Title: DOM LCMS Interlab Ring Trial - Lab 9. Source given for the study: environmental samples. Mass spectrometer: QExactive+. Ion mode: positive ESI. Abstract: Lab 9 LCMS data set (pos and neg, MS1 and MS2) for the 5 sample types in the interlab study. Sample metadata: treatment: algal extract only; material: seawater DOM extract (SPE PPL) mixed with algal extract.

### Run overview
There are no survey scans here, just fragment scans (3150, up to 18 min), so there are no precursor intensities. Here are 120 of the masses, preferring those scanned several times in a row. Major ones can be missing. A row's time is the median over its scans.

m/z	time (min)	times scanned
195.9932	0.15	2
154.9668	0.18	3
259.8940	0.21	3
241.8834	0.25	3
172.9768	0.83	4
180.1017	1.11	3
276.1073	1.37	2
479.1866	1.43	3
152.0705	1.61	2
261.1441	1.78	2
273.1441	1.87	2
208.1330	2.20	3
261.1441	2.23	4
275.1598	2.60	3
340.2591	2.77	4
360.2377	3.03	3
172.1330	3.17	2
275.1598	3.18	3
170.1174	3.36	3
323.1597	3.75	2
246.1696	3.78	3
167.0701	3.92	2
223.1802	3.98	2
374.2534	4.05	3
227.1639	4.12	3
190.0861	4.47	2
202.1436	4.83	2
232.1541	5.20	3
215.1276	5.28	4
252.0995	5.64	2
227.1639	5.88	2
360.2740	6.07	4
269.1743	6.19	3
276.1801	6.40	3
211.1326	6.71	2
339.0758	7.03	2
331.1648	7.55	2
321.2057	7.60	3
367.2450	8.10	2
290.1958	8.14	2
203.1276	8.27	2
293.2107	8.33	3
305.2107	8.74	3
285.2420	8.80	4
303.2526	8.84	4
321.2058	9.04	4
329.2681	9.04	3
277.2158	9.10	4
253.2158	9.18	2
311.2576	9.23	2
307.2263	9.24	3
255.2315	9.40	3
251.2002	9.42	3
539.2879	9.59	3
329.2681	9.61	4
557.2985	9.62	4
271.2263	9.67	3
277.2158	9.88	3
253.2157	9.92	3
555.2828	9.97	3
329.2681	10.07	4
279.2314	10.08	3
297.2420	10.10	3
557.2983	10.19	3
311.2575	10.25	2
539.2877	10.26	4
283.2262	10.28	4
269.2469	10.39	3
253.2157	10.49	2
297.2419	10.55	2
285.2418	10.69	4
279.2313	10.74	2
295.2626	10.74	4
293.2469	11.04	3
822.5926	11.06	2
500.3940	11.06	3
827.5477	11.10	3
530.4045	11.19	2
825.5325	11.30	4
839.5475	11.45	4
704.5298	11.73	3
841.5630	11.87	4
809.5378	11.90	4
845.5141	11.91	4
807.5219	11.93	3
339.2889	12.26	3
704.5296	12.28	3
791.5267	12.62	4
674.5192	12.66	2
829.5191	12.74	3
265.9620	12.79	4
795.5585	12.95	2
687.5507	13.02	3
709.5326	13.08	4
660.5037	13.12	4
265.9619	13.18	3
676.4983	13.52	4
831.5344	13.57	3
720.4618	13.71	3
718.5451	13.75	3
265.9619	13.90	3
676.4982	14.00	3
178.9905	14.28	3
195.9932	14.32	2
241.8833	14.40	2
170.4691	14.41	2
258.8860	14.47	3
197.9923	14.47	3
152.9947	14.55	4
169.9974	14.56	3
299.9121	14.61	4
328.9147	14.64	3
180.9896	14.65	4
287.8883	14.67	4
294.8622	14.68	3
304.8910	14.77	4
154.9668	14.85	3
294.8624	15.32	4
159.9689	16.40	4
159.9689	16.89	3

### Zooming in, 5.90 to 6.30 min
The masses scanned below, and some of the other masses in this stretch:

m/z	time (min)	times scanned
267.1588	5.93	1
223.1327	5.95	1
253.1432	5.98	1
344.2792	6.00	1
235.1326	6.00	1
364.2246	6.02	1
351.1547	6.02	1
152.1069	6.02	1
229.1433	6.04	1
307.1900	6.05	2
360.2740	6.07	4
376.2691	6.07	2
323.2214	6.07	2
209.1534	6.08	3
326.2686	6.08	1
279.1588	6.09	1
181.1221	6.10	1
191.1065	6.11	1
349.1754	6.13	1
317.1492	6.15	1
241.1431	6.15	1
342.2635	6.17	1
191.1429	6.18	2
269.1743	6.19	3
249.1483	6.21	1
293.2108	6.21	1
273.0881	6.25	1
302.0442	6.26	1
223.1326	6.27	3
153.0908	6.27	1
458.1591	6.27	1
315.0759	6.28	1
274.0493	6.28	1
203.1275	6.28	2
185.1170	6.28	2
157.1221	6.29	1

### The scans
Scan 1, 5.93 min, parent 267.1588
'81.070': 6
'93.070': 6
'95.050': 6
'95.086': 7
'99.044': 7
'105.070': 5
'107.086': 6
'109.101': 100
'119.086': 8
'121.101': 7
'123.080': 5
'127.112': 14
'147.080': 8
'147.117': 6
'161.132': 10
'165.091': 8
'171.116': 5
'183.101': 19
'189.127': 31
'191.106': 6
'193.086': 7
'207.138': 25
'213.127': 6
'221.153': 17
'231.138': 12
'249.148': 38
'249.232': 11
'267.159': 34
Composition C15H23O4+; not identified further. Confidence 1.00.
Peak formulas, by exact mass:
  81.070 C6H9+
  93.070 C7H9+
  95.050 C6H7O+
  95.086 C7H11+
  99.044 C5H7O2+
  105.070 C8H9+
  107.086 C8H11+
  109.101 C8H13+
  119.086 C9H11+
  121.101 C9H13+
  123.080 C8H11O+
  127.112 C8H15O+
  147.080 C10H11O+
  147.117 C11H15+
  161.132 C12H17+
  165.091 C10H13O2+
  171.116 C13H15+
  183.101 C10H15O3+ (loss of C5H8O)
  189.127 C13H17O+ (loss of C2H6O3)
  191.106 C12H15O2+ (loss of C3H8O2)
  193.086 C11H13O3+ (loss of C4H10O)
  207.138 C13H19O2+ (loss of C2H4O2)
  213.127 C15H17O+ (loss of 3 H2O)
  221.153 C14H21O2+ (loss of CH2O2)
  231.138 C15H19O2+ (loss of 2 H2O)
  249.148 C15H21O3+ (loss of H2O)
  267.159 C15H23O4+ (precursor)

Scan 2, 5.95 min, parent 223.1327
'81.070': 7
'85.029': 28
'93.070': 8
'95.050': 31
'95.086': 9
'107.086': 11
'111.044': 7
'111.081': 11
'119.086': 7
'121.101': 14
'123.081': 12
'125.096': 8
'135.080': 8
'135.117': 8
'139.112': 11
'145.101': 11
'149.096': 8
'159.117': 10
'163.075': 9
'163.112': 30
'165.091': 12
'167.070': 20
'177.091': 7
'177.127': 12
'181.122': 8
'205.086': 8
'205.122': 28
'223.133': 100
Composition C13H19O3+; not identified further. Confidence 1.00.
Peak formulas, by exact mass:
  81.070 C6H9+
  85.029 C4H5O2+
  93.070 C7H9+
  95.050 C6H7O+
  95.086 C7H11+
  107.086 C8H11+
  111.044 C6H7O2+
  111.081 C7H11O+
  119.086 C9H11+
  121.101 C9H13+
  123.081 C8H11O+
  125.096 C8H13O+ (loss of C5H6O2)
  135.080 C9H11O+ (loss of C4H8O2)
  135.117 C10H15+ (loss of C3H4O3)
  139.112 C9H15O+ (loss of C4H4O2)
  145.101 C11H13+ (loss of C2H6O3)
  149.096 C10H13O+ (loss of C3H6O2)
  159.117 C12H15+ (loss of CH2O2 + H2O)
  163.075 C10H11O2+ (loss of C3H8O)
  163.112 C11H15O+ (loss of C2H4O2)
  165.091 C10H13O2+ (loss of C3H6O)
  167.070 C9H11O3+ (loss of C4H8)
  177.091 C11H13O2+ (loss of C2H6O)
  177.127 C12H17O+ (loss of CH2O2)
  181.122 C11H17O2+ (loss of C2H2O)
  205.122 C13H17O2+ (loss of H2O)
  223.133 C13H19O3+ (precursor)

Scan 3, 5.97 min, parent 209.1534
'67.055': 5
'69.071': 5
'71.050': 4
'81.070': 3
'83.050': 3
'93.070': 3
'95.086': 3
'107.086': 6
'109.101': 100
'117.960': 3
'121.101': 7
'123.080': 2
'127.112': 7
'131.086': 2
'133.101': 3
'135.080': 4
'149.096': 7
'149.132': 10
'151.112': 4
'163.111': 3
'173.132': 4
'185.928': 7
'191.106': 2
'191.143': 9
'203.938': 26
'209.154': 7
Composition C13H21O2+; not identified further. Confidence 1.00.
Peak formulas, by exact mass:
  67.055 C5H7+
  69.071 C5H9+
  107.086 C8H11+
  109.101 C8H13+
  121.101 C9H13+ (loss of C4H8O2)
  127.112 C8H15O+ (loss of C5H6O)
  149.096 C10H13O+ (loss of C3H8O)
  149.132 C11H17+ (loss of C2H4O2)
  151.112 C10H15O+ (loss of C3H6O)
  173.132 C13H17+ (loss of 2 H2O)
  191.143 C13H19O+ (loss of H2O)
  209.154 C13H21O2+ (precursor)

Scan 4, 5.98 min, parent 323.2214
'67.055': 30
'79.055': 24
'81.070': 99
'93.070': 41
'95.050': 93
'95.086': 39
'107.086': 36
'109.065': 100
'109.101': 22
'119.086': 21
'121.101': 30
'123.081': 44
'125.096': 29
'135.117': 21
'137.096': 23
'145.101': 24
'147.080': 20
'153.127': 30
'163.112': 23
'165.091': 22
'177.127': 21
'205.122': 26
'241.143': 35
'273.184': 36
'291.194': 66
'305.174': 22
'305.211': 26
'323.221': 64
Composition C19H31O4+; not identified further. Confidence 1.00.
Peak formulas, by exact mass:
  67.055 C5H7+
  79.055 C6H7+
  81.070 C6H9+
  93.070 C7H9+
  95.050 C6H7O+
  95.086 C7H11+
  107.086 C8H11+
  109.065 C7H9O+
  109.101 C8H13+
  119.086 C9H11+
  121.101 C9H13+
  123.081 C8H11O+
  125.096 C8H13O+
  135.117 C10H15+
  137.096 C9H13O+
  145.101 C11H13+
  147.080 C10H11O+
  153.127 C10H17O+
  163.112 C11H15O+
  165.091 C10H13O2+
  177.127 C12H17O+
  205.122 C13H17O2+
  241.143 C13H21O4+ (loss of C6H10)
  273.184 C18H25O2+
  305.211 C19H29O3+ (loss of H2O)
  323.221 C19H31O4+ (precursor)

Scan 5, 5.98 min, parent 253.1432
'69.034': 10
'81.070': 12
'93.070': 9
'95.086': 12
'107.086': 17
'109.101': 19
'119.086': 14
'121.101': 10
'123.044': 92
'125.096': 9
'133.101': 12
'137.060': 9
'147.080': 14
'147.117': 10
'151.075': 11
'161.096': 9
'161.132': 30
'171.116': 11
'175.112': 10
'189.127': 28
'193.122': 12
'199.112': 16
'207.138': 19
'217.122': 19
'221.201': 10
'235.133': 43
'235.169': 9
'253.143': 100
C14H21O4+; most likely C14H20O4 as [M+H]+. No structure assigned. Confidence 0.80.
Peak formulas, by exact mass:
  69.034 C4H5O+
  81.070 C6H9+
  93.070 C7H9+
  95.086 C7H11+
  107.086 C8H11+
  109.101 C8H13+
  119.086 C9H11+
  121.101 C9H13+
  123.044 C7H7O2+
  125.096 C8H13O+
  133.101 C10H13+
  137.060 C8H9O2+
  147.080 C10H11O+
  147.117 C11H15+
  151.075 C9H11O2+
  161.096 C11H13O+ (loss of C3H8O3)
  161.132 C12H17+ (loss of C2H4O4)
  171.116 C13H15+
  175.112 C12H15O+ (loss of C2H6O3)
  189.127 C13H17O+ (loss of CH2O2 + H2O)
  193.122 C12H17O2+ (loss of C2H4O2)
  199.112 C14H15O+ (loss of 3 H2O)
  207.138 C13H19O2+ (loss of CH2O2)
  217.122 C14H17O2+ (loss of 2 H2O)
  235.133 C14H19O3+ (loss of H2O)
  253.143 C14H21O4+ (precursor)

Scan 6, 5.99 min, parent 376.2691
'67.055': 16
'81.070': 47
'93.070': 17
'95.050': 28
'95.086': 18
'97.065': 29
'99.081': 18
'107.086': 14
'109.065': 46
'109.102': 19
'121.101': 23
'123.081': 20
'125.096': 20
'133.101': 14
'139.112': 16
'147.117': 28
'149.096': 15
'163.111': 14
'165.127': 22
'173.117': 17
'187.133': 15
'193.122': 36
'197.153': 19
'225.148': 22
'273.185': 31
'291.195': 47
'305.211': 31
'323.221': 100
C19H38NO6+; most likely C19H34O6 as [M+NH4]+. No structure assigned. Confidence 0.97.
Peak formulas, by exact mass:
  67.055 C5H7+
  81.070 C6H9+
  93.070 C7H9+
  95.050 C6H7O+
  95.086 C7H11+
  97.065 C6H9O+
  99.081 C6H11O+
  107.086 C8H11+
  109.065 C7H9O+
  109.102 C8H13+
  121.101 C9H13+
  123.081 C8H11O+
  125.096 C8H13O+
  133.101 C10H13+
  139.112 C9H15O+
  147.117 C11H15+
  149.096 C10H13O+
  163.111 C11H15O+
  165.127 C11H17O+
  173.117 C9H17O3+
  187.133 C10H19O3+
  193.122 C12H17O2+
  197.153 C12H21O2+
  273.185 C18H25O2+
  305.211 C19H29O3+
  323.221 C19H31O4+ (loss of 2 H2O + NH3)

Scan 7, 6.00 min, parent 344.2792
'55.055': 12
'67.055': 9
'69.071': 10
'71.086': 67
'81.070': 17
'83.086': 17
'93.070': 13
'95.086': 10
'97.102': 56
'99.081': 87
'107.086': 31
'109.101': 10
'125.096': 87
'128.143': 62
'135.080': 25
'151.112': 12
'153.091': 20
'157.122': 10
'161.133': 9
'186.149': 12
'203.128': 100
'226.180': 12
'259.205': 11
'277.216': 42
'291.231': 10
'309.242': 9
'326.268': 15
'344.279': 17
Composition C19H38NO4+; not identified further. Confidence 0.97. Likely class: Fatty Acyls.
Peak formulas, by exact mass:
  55.055 C4H7+
  67.055 C5H7+
  69.071 C5H9+
  71.086 C5H11+
  81.070 C6H9+
  83.086 C6H11+
  93.070 C7H9+
  95.086 C7H11+
  97.102 C7H13+
  99.081 C6H11O+
  107.086 C8H11+
  109.101 C8H13+
  125.096 C8H13O+
  135.080 C9H11O+
  151.112 C10H15O+
  153.091 C9H13O2+
  157.122 C9H17O2+
  161.133 C12H17+
  186.149 C10H20NO2+
  203.128 C10H19O4+
  226.180 C13H24NO2+
  259.205 C18H27O+
  277.216 C18H29O2+
  309.242 C19H33O3+ (loss of H2O + NH3)
  344.279 C19H38NO4+ (precursor)

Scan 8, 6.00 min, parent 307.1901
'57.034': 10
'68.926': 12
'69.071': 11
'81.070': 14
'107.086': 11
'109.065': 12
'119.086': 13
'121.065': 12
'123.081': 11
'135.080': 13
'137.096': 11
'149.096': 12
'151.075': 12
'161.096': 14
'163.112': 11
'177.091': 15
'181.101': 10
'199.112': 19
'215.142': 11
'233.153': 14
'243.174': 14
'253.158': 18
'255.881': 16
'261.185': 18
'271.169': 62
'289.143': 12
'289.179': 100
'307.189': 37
Composition C18H27O4+; not identified further. Confidence 1.00.
Peak formulas, by exact mass:
  57.034 C3H5O+
  69.071 C5H9+
  81.070 C6H9+
  107.086 C8H11+
  109.065 C7H9O+
  119.086 C9H11+
  121.065 C8H9O+
  123.081 C8H11O+
  135.080 C9H11O+
  137.096 C9H13O+
  149.096 C10H13O+
  151.075 C9H11O2+
  161.096 C11H13O+
  163.112 C11H15O+
  177.091 C11H13O2+
  233.153 C15H21O2+ (loss of C3H6O2)
  243.174 C17H23O+ (loss of CH2O2 + H2O)
  253.158 C18H21O+ (loss of 3 H2O)
  261.185 C17H25O2+ (loss of CH2O2)
  271.169 C18H23O2+ (loss of 2 H2O)
  289.179 C18H25O3+ (loss of H2O)
  307.189 C18H27O4+ (precursor)

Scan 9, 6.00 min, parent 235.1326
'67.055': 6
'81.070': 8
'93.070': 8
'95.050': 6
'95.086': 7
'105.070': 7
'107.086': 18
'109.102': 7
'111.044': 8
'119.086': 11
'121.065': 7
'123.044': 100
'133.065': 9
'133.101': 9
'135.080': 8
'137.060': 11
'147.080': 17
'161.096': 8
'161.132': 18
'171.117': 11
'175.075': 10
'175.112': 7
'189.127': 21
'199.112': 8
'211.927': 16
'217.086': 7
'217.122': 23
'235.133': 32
Appears at about the same time as scan 5, and together they fit one molecule, C14H20O4, as [M+H]+ there and [M+H-H2O]+ here. The ion is then C14H19O3+.
Peak formulas, by exact mass:
  67.055 C5H7+
  81.070 C6H9+
  93.070 C7H9+
  95.050 C6H7O+
  95.086 C7H11+
  105.070 C8H9+
  107.086 C8H11+
  109.102 C8H13+
  111.044 C6H7O2+
  119.086 C9H11+
  121.065 C8H9O+
  123.044 C7H7O2+
  133.065 C9H9O+
  133.101 C10H13+
  135.080 C9H11O+
  137.060 C8H9O2+ (loss of C6H10O)
  147.080 C10H11O+ (loss of C4H8O2)
  161.096 C11H13O+ (loss of C3H6O2)
  161.132 C12H17+ (loss of C2H2O3)
  171.117 C13H15+ (loss of CH2O2 + H2O)
  175.075 C11H11O2+ (loss of C3H8O)
  175.112 C12H15O+ (loss of C2H4O2)
  189.127 C13H17O+ (loss of CH2O2)
  199.112 C14H15O+ (loss of 2 H2O)
  217.122 C14H17O2+ (loss of H2O)
  235.133 C14H19O3+ (precursor)

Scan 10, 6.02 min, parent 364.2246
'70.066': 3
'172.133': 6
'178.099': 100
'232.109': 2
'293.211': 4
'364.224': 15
Composition C19H35KNO3+; not identified further. This ion alone may not settle the call. Confidence 0.93.
Peak formulas, by exact mass:
  172.133 C9H18NO2+
  178.099 C9H17KN+
  364.224 C19H35KNO3+ (precursor)

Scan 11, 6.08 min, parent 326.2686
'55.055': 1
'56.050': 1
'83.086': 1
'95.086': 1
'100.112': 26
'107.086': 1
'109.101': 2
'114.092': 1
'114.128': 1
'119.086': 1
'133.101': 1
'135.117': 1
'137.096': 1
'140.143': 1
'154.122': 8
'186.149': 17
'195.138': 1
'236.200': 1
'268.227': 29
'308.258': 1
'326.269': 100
Composition C19H36NO3+; not identified further. Confidence 0.99.
Peak formulas, by exact mass:
  100.112 C6H14N+
  109.101 C8H13+
  137.096 C9H13O+
  154.122 C9H16NO+
  186.149 C10H20NO2+
  236.200 C15H26NO+ (loss of C4H10O2)
  268.227 C16H30NO2+ (loss of C3H6O)
  326.269 C19H36NO3+ (precursor)

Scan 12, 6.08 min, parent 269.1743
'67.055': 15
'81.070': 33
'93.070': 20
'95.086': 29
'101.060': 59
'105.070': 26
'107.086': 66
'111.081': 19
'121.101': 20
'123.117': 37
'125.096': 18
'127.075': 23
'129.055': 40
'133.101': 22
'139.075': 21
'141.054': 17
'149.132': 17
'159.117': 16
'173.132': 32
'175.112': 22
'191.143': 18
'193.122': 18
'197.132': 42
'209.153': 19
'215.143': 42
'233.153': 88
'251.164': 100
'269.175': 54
Composition C15H25O4+; not identified further. Confidence 1.00.
Peak formulas, by exact mass:
  67.055 C5H7+
  81.070 C6H9+
  93.070 C7H9+
  95.086 C7H11+
  101.060 C5H9O2+
  105.070 C8H9+
  107.086 C8H11+
  111.081 C7H11O+
  121.101 C9H13+
  123.117 C9H15+
  125.096 C8H13O+
  127.075 C7H11O2+
  129.055 C6H9O3+
  133.101 C10H13+
  139.075 C8H11O2+
  141.054 C7H9O3+
  149.132 C11H17+
  159.117 C12H15+
  173.132 C13H17+
  175.112 C12H15O+
  191.143 C13H19O+ (loss of C2H6O3)
  193.122 C12H17O2+ (loss of C3H8O2)
  197.132 C15H17+
  209.153 C13H21O2+ (loss of C2H4O2)
  215.143 C15H19O+ (loss of 3 H2O)
  233.153 C15H21O2+ (loss of 2 H2O)
  251.164 C15H23O3+ (loss of H2O)
  269.175 C15H25O4+ (precursor)

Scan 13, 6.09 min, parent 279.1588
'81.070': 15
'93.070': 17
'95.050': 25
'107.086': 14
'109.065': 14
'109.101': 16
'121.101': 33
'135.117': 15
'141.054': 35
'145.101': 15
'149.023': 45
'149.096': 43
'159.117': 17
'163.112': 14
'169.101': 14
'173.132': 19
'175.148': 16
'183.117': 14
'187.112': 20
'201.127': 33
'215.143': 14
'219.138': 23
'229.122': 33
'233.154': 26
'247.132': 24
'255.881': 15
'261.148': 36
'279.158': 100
Composition C16H23O4+; not identified further. Confidence 0.99.
Peak formulas, by exact mass:
  81.070 C6H9+
  93.070 C7H9+
  95.050 C6H7O+
  107.086 C8H11+
  109.065 C7H9O+
  109.101 C8H13+
  121.101 C9H13+
  135.117 C10H15+
  141.054 C7H9O3+
  145.101 C11H13+
  149.023 C8H5O3+
  149.096 C10H13O+
  159.117 C12H15+
  163.112 C11H15O+
  169.101 C13H13+
  173.132 C13H17+
  175.148 C13H19+
  183.117 C14H15+
  187.112 C13H15O+ (loss of C3H8O3)
  201.127 C14H17O+ (loss of C2H6O3)
  215.143 C15H19O+ (loss of CH2O2 + H2O)
  219.138 C14H19O2+ (loss of C2H4O2)
  229.122 C15H17O2+
  233.154 C15H21O2+ (loss of CH2O2)
  247.132 C15H19O3+ (loss of CH4O)
  261.148 C16H21O3+ (loss of H2O)
  279.158 C16H23O4+ (precursor)

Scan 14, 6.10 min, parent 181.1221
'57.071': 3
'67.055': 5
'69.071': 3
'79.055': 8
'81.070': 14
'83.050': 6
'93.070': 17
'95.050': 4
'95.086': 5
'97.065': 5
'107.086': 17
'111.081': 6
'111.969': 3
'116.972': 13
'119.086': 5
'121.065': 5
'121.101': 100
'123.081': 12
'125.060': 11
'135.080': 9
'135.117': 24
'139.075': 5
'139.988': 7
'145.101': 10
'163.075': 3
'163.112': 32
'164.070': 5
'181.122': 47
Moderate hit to Dihydroactinidiolide, CC1(C)CCCC2(C)OC(=O)C=C12; C11H16O2 as [M+H]+. The formula is firmer than the structure. Compound class: Organoheterocyclic compounds / Benzofurans.
Peak formulas, by exact mass:
  57.071 C4H9+
  67.055 C5H7+
  69.071 C5H9+
  79.055 C6H7+
  81.070 C6H9+
  93.070 C7H9+ (loss of C4H8O2)
  95.086 C7H11+ (loss of C4H6O2)
  97.065 C6H9O+ (loss of C5H8O)
  107.086 C8H11+ (loss of C3H6O2)
  119.086 C9H11+ (loss of C2H6O2)
  121.065 C8H9O+ (loss of C3H8O)
  121.101 C9H13+ (loss of C2H4O2)
  123.081 C8H11O+ (loss of C3H6O)
  125.060 C7H9O2+ (loss of C4H8)
  135.117 C10H15+ (loss of CH2O2)
  139.075 C8H11O2+ (loss of C3H6)
  145.101 C11H13+ (loss of 2 H2O)
  163.112 C11H15O+ (loss of H2O)
  181.122 C11H17O2+ (precursor)

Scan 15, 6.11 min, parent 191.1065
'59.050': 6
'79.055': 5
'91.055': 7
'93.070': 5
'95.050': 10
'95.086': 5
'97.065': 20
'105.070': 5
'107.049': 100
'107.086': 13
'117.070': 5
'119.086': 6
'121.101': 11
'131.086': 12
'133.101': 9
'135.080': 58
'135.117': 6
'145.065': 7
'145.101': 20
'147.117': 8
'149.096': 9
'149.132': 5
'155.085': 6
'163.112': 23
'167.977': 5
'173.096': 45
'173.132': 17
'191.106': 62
Composition C12H15O2+; not identified further. Confidence 1.00.
Peak formulas, by exact mass:
  59.050 C3H7O+
  79.055 C6H7+
  91.055 C7H7+
  93.070 C7H9+ (loss of C5H6O2)
  95.050 C6H7O+ (loss of C6H8O)
  95.086 C7H11+ (loss of C5H4O2)
  97.065 C6H9O+ (loss of C6H6O)
  105.070 C8H9+ (loss of C4H6O2)
  107.049 C7H7O+ (loss of C5H8O)
  107.086 C8H11+ (loss of C4H4O2)
  117.070 C9H9+ (loss of C3H6O2)
  119.086 C9H11+ (loss of C3H4O2)
  121.101 C9H13+ (loss of C3H2O2)
  131.086 C10H11+ (loss of C2H4O2)
  133.101 C10H13+ (loss of C2H2O2)
  135.080 C9H11O+ (loss of C3H4O)
  135.117 C10H15+ (loss of C2O2)
  145.065 C10H9O+ (loss of C2H6O)
  145.101 C11H13+ (loss of CH2O2)
  147.117 C11H15+ (loss of CO2)
  149.096 C10H13O+ (loss of C2H2O)
  155.085 C12H11+ (loss of 2 H2O)
  163.112 C11H15O+ (loss of CO)
  173.096 C12H13O+ (loss of H2O)
  191.106 C12H15O2+ (precursor)

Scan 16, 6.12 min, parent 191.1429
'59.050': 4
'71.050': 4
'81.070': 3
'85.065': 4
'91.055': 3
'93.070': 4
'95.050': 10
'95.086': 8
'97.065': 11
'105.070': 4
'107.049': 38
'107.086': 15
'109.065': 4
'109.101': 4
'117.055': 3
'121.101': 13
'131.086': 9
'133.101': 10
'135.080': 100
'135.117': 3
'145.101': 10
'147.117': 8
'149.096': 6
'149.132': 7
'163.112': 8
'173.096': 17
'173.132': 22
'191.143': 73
Composition C13H19O+; not identified further. Confidence 1.00.
Peak formulas, by exact mass:
  59.050 C3H7O+
  71.050 C4H7O+
  93.070 C7H9+ (loss of C6H10O)
  95.050 C6H7O+ (loss of C7H12)
  95.086 C7H11+ (loss of C6H8O)
  97.065 C6H9O+ (loss of C7H10)
  105.070 C8H9+ (loss of C5H10O)
  107.049 C7H7O+ (loss of C6H12)
  107.086 C8H11+ (loss of C5H8O)
  109.065 C7H9O+ (loss of C6H10)
  121.101 C9H13+ (loss of C4H6O)
  131.086 C10H11+ (loss of C3H8O)
  133.101 C10H13+ (loss of C3H6O)
  135.080 C9H11O+ (loss of C4H8)
  145.101 C11H13+ (loss of C2H6O)
  147.117 C11H15+ (loss of C2H4O)
  149.096 C10H13O+ (loss of C3H6)
  149.132 C11H17+ (loss of C2H2O)
  163.112 C11H15O+ (loss of C2H4)
  173.132 C13H17+ (loss of H2O)
  191.143 C13H19O+ (precursor)

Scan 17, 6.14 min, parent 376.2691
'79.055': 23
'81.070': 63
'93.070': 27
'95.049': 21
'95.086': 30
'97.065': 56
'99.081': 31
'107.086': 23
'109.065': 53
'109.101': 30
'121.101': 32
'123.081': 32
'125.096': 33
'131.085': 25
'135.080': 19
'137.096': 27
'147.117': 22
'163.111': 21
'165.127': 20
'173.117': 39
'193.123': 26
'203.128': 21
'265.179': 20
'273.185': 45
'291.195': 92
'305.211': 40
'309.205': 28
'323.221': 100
C19H38NO6+; most likely C19H34O6 as [M+NH4]+. No structure assigned. Confidence 0.97.
Peak formulas, by exact mass:
  79.055 C6H7+
  81.070 C6H9+
  93.070 C7H9+
  95.049 C6H7O+
  95.086 C7H11+
  97.065 C6H9O+
  99.081 C6H11O+
  107.086 C8H11+
  109.065 C7H9O+
  109.101 C8H13+
  121.101 C9H13+
  123.081 C8H11O+
  125.096 C8H13O+
  131.085 C10H11+
  135.080 C9H11O+
  137.096 C9H13O+
  147.117 C11H15+
  163.111 C11H15O+
  165.127 C11H17O+
  173.117 C9H17O3+
  193.123 C12H17O2+
  203.128 C10H19O4+
  265.179 C16H25O3+
  273.185 C18H25O2+
  305.211 C19H29O3+
  323.221 C19H31O4+ (loss of 2 H2O + NH3)

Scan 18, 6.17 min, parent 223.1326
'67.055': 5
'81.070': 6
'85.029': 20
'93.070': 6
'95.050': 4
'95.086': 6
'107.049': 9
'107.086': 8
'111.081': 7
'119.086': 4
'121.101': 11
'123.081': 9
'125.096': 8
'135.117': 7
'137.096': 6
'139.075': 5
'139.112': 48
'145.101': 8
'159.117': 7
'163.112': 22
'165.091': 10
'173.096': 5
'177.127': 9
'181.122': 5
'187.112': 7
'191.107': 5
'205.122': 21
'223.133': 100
Composition C13H19O3+; not identified further. Confidence 1.00.
Peak formulas, by exact mass:
  67.055 C5H7+
  81.070 C6H9+
  85.029 C4H5O2+
  93.070 C7H9+
  95.050 C6H7O+
  95.086 C7H11+
  107.049 C7H7O+
  107.086 C8H11+
  111.081 C7H11O+
  119.086 C9H11+
  121.101 C9H13+
  123.081 C8H11O+
  125.096 C8H13O+ (loss of C5H6O2)
  135.117 C10H15+ (loss of C3H4O3)
  137.096 C9H13O+ (loss of C4H6O2)
  139.075 C8H11O2+ (loss of C5H8O)
  139.112 C9H15O+ (loss of C4H4O2)
  145.101 C11H13+ (loss of C2H6O3)
  159.117 C12H15+ (loss of CH2O2 + H2O)
  163.112 C11H15O+ (loss of C2H4O2)
  165.091 C10H13O2+ (loss of C3H6O)
  173.096 C12H13O+
  177.127 C12H17O+ (loss of CH2O2)
  181.122 C11H17O2+ (loss of C2H2O)
  187.112 C13H15O+ (loss of 2 H2O)
  191.107 C12H15O2+ (loss of CH4O)
  205.122 C13H17O2+ (loss of H2O)
  223.133 C13H19O3+ (precursor)

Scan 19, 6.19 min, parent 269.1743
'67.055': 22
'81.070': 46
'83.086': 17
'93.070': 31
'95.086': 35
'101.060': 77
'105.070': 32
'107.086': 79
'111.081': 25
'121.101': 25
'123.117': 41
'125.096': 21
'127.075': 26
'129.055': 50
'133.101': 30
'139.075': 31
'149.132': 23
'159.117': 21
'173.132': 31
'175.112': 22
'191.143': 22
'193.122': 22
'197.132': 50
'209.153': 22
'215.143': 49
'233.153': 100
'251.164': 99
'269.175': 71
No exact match. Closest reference: FA 18:2;O3 ([M+H-H2O]+ 311.2217), shifted by -42.0470 (-C3H6). Ion formula C15H25O4+. The formula is firmer than the structure.
Peak formulas, by exact mass:
  67.055 C5H7+
  81.070 C6H9+
  83.086 C6H11+
  93.070 C7H9+
  95.086 C7H11+
  105.070 C8H9+
  107.086 C8H11+
  111.081 C7H11O+
  121.101 C9H13+
  123.117 C9H15+
  125.096 C8H13O+
  133.101 C10H13+
  149.132 C11H17+
  159.117 C12H15+
  173.132 C13H17+
  193.122 C12H17O2+ (loss of C3H8O2)
  197.132 C15H17+
  215.143 C15H19O+ (loss of 3 H2O)
  233.153 C15H21O2+ (loss of 2 H2O)
  251.164 C15H23O3+ (loss of H2O)
  269.175 C15H25O4+ (precursor)

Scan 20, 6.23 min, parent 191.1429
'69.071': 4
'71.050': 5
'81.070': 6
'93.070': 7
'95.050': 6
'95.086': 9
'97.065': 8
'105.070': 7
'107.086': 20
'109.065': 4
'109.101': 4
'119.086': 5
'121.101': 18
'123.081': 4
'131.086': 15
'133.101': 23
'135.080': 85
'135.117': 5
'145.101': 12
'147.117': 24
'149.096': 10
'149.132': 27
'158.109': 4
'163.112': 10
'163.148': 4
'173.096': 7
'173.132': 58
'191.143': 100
Composition C13H19O+; not identified further. Confidence 1.00.
Peak formulas, by exact mass:
  69.071 C5H9+
  71.050 C4H7O+
  81.070 C6H9+
  93.070 C7H9+ (loss of C6H10O)
  95.050 C6H7O+ (loss of C7H12)
  95.086 C7H11+ (loss of C6H8O)
  97.065 C6H9O+ (loss of C7H10)
  105.070 C8H9+ (loss of C5H10O)
  107.086 C8H11+ (loss of C5H8O)
  109.065 C7H9O+ (loss of C6H10)
  109.101 C8H13+ (loss of C5H6O)
  119.086 C9H11+ (loss of C4H8O)
  121.101 C9H13+ (loss of C4H6O)
  123.081 C8H11O+ (loss of C5H8)
  131.086 C10H11+ (loss of C3H8O)
  133.101 C10H13+ (loss of C3H6O)
  135.080 C9H11O+ (loss of C4H8)
  135.117 C10H15+ (loss of C3H4O)
  145.101 C11H13+ (loss of C2H6O)
  147.117 C11H15+ (loss of C2H4O)
  149.096 C10H13O+ (loss of C3H6)
  149.132 C11H17+ (loss of C2H2O)
  163.112 C11H15O+ (loss of C2H4)
  163.148 C12H19+ (loss of CO)
  173.132 C13H17+ (loss of H2O)
  191.143 C13H19O+ (precursor)

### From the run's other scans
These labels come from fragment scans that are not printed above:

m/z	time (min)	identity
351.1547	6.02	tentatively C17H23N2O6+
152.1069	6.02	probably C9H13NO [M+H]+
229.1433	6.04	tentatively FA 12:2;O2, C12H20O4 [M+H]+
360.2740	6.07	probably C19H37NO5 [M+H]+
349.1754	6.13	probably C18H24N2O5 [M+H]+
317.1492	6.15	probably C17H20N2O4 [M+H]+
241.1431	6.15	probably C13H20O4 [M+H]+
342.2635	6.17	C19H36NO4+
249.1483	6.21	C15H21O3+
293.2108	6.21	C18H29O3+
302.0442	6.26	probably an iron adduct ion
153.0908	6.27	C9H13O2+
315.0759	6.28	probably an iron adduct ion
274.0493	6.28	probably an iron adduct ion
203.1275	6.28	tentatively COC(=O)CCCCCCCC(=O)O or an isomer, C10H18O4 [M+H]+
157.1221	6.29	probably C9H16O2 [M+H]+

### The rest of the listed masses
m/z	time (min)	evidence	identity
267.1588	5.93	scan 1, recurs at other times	C15H23O4+ (perhaps background, or a peak's tail)
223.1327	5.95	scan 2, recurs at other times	C13H19O3+ (perhaps background, or a peak's tail)
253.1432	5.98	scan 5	probably C14H20O4 [M+H]+
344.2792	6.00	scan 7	C19H38NO4+
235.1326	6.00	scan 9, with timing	probably [M+H-H2O]+ of the molecule that gives 253.1432 (C14H20O4)
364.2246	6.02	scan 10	probably C19H35KNO3+
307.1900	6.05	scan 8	C18H27O4+
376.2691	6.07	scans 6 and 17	probably C19H34O6 [M+NH4]+
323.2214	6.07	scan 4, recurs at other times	C19H31O4+ (perhaps background, or a peak's tail)
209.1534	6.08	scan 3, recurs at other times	C13H21O2+ (perhaps background, or a peak's tail)
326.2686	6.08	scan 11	C19H36NO3+
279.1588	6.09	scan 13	C16H23O4+
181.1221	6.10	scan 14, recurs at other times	tentatively Dihydroactinidiolide or an isomer, C11H16O2 [M+H]+ (perhaps background, or a peak's tail)
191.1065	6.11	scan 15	C12H15O2+
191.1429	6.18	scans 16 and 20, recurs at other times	C13H19O+ (perhaps background, or a peak's tail)
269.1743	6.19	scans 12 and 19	C15H25O4+
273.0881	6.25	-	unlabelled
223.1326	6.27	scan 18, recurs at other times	C13H19O3+ (perhaps background, or a peak's tail)
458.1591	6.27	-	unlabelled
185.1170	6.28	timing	probably [M+H-H2O]+ of the molecule that gives 203.1275 (tentatively COC(=O)CCCCCCCC(=O)O or an isomer)

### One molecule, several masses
- At 5.98 min, 2 masses probably come from one molecule, C14H20O4: 253.1432 [M+H]+ and 235.1326 [M+H-H2O]+.
- At 6.28 min, 2 masses probably come from one molecule, tentatively COC(=O)CCCCCCCC(=O)O or an isomer (C10H18O4): 203.1275 [M+H]+ and 185.1170 [M+H-H2O]+.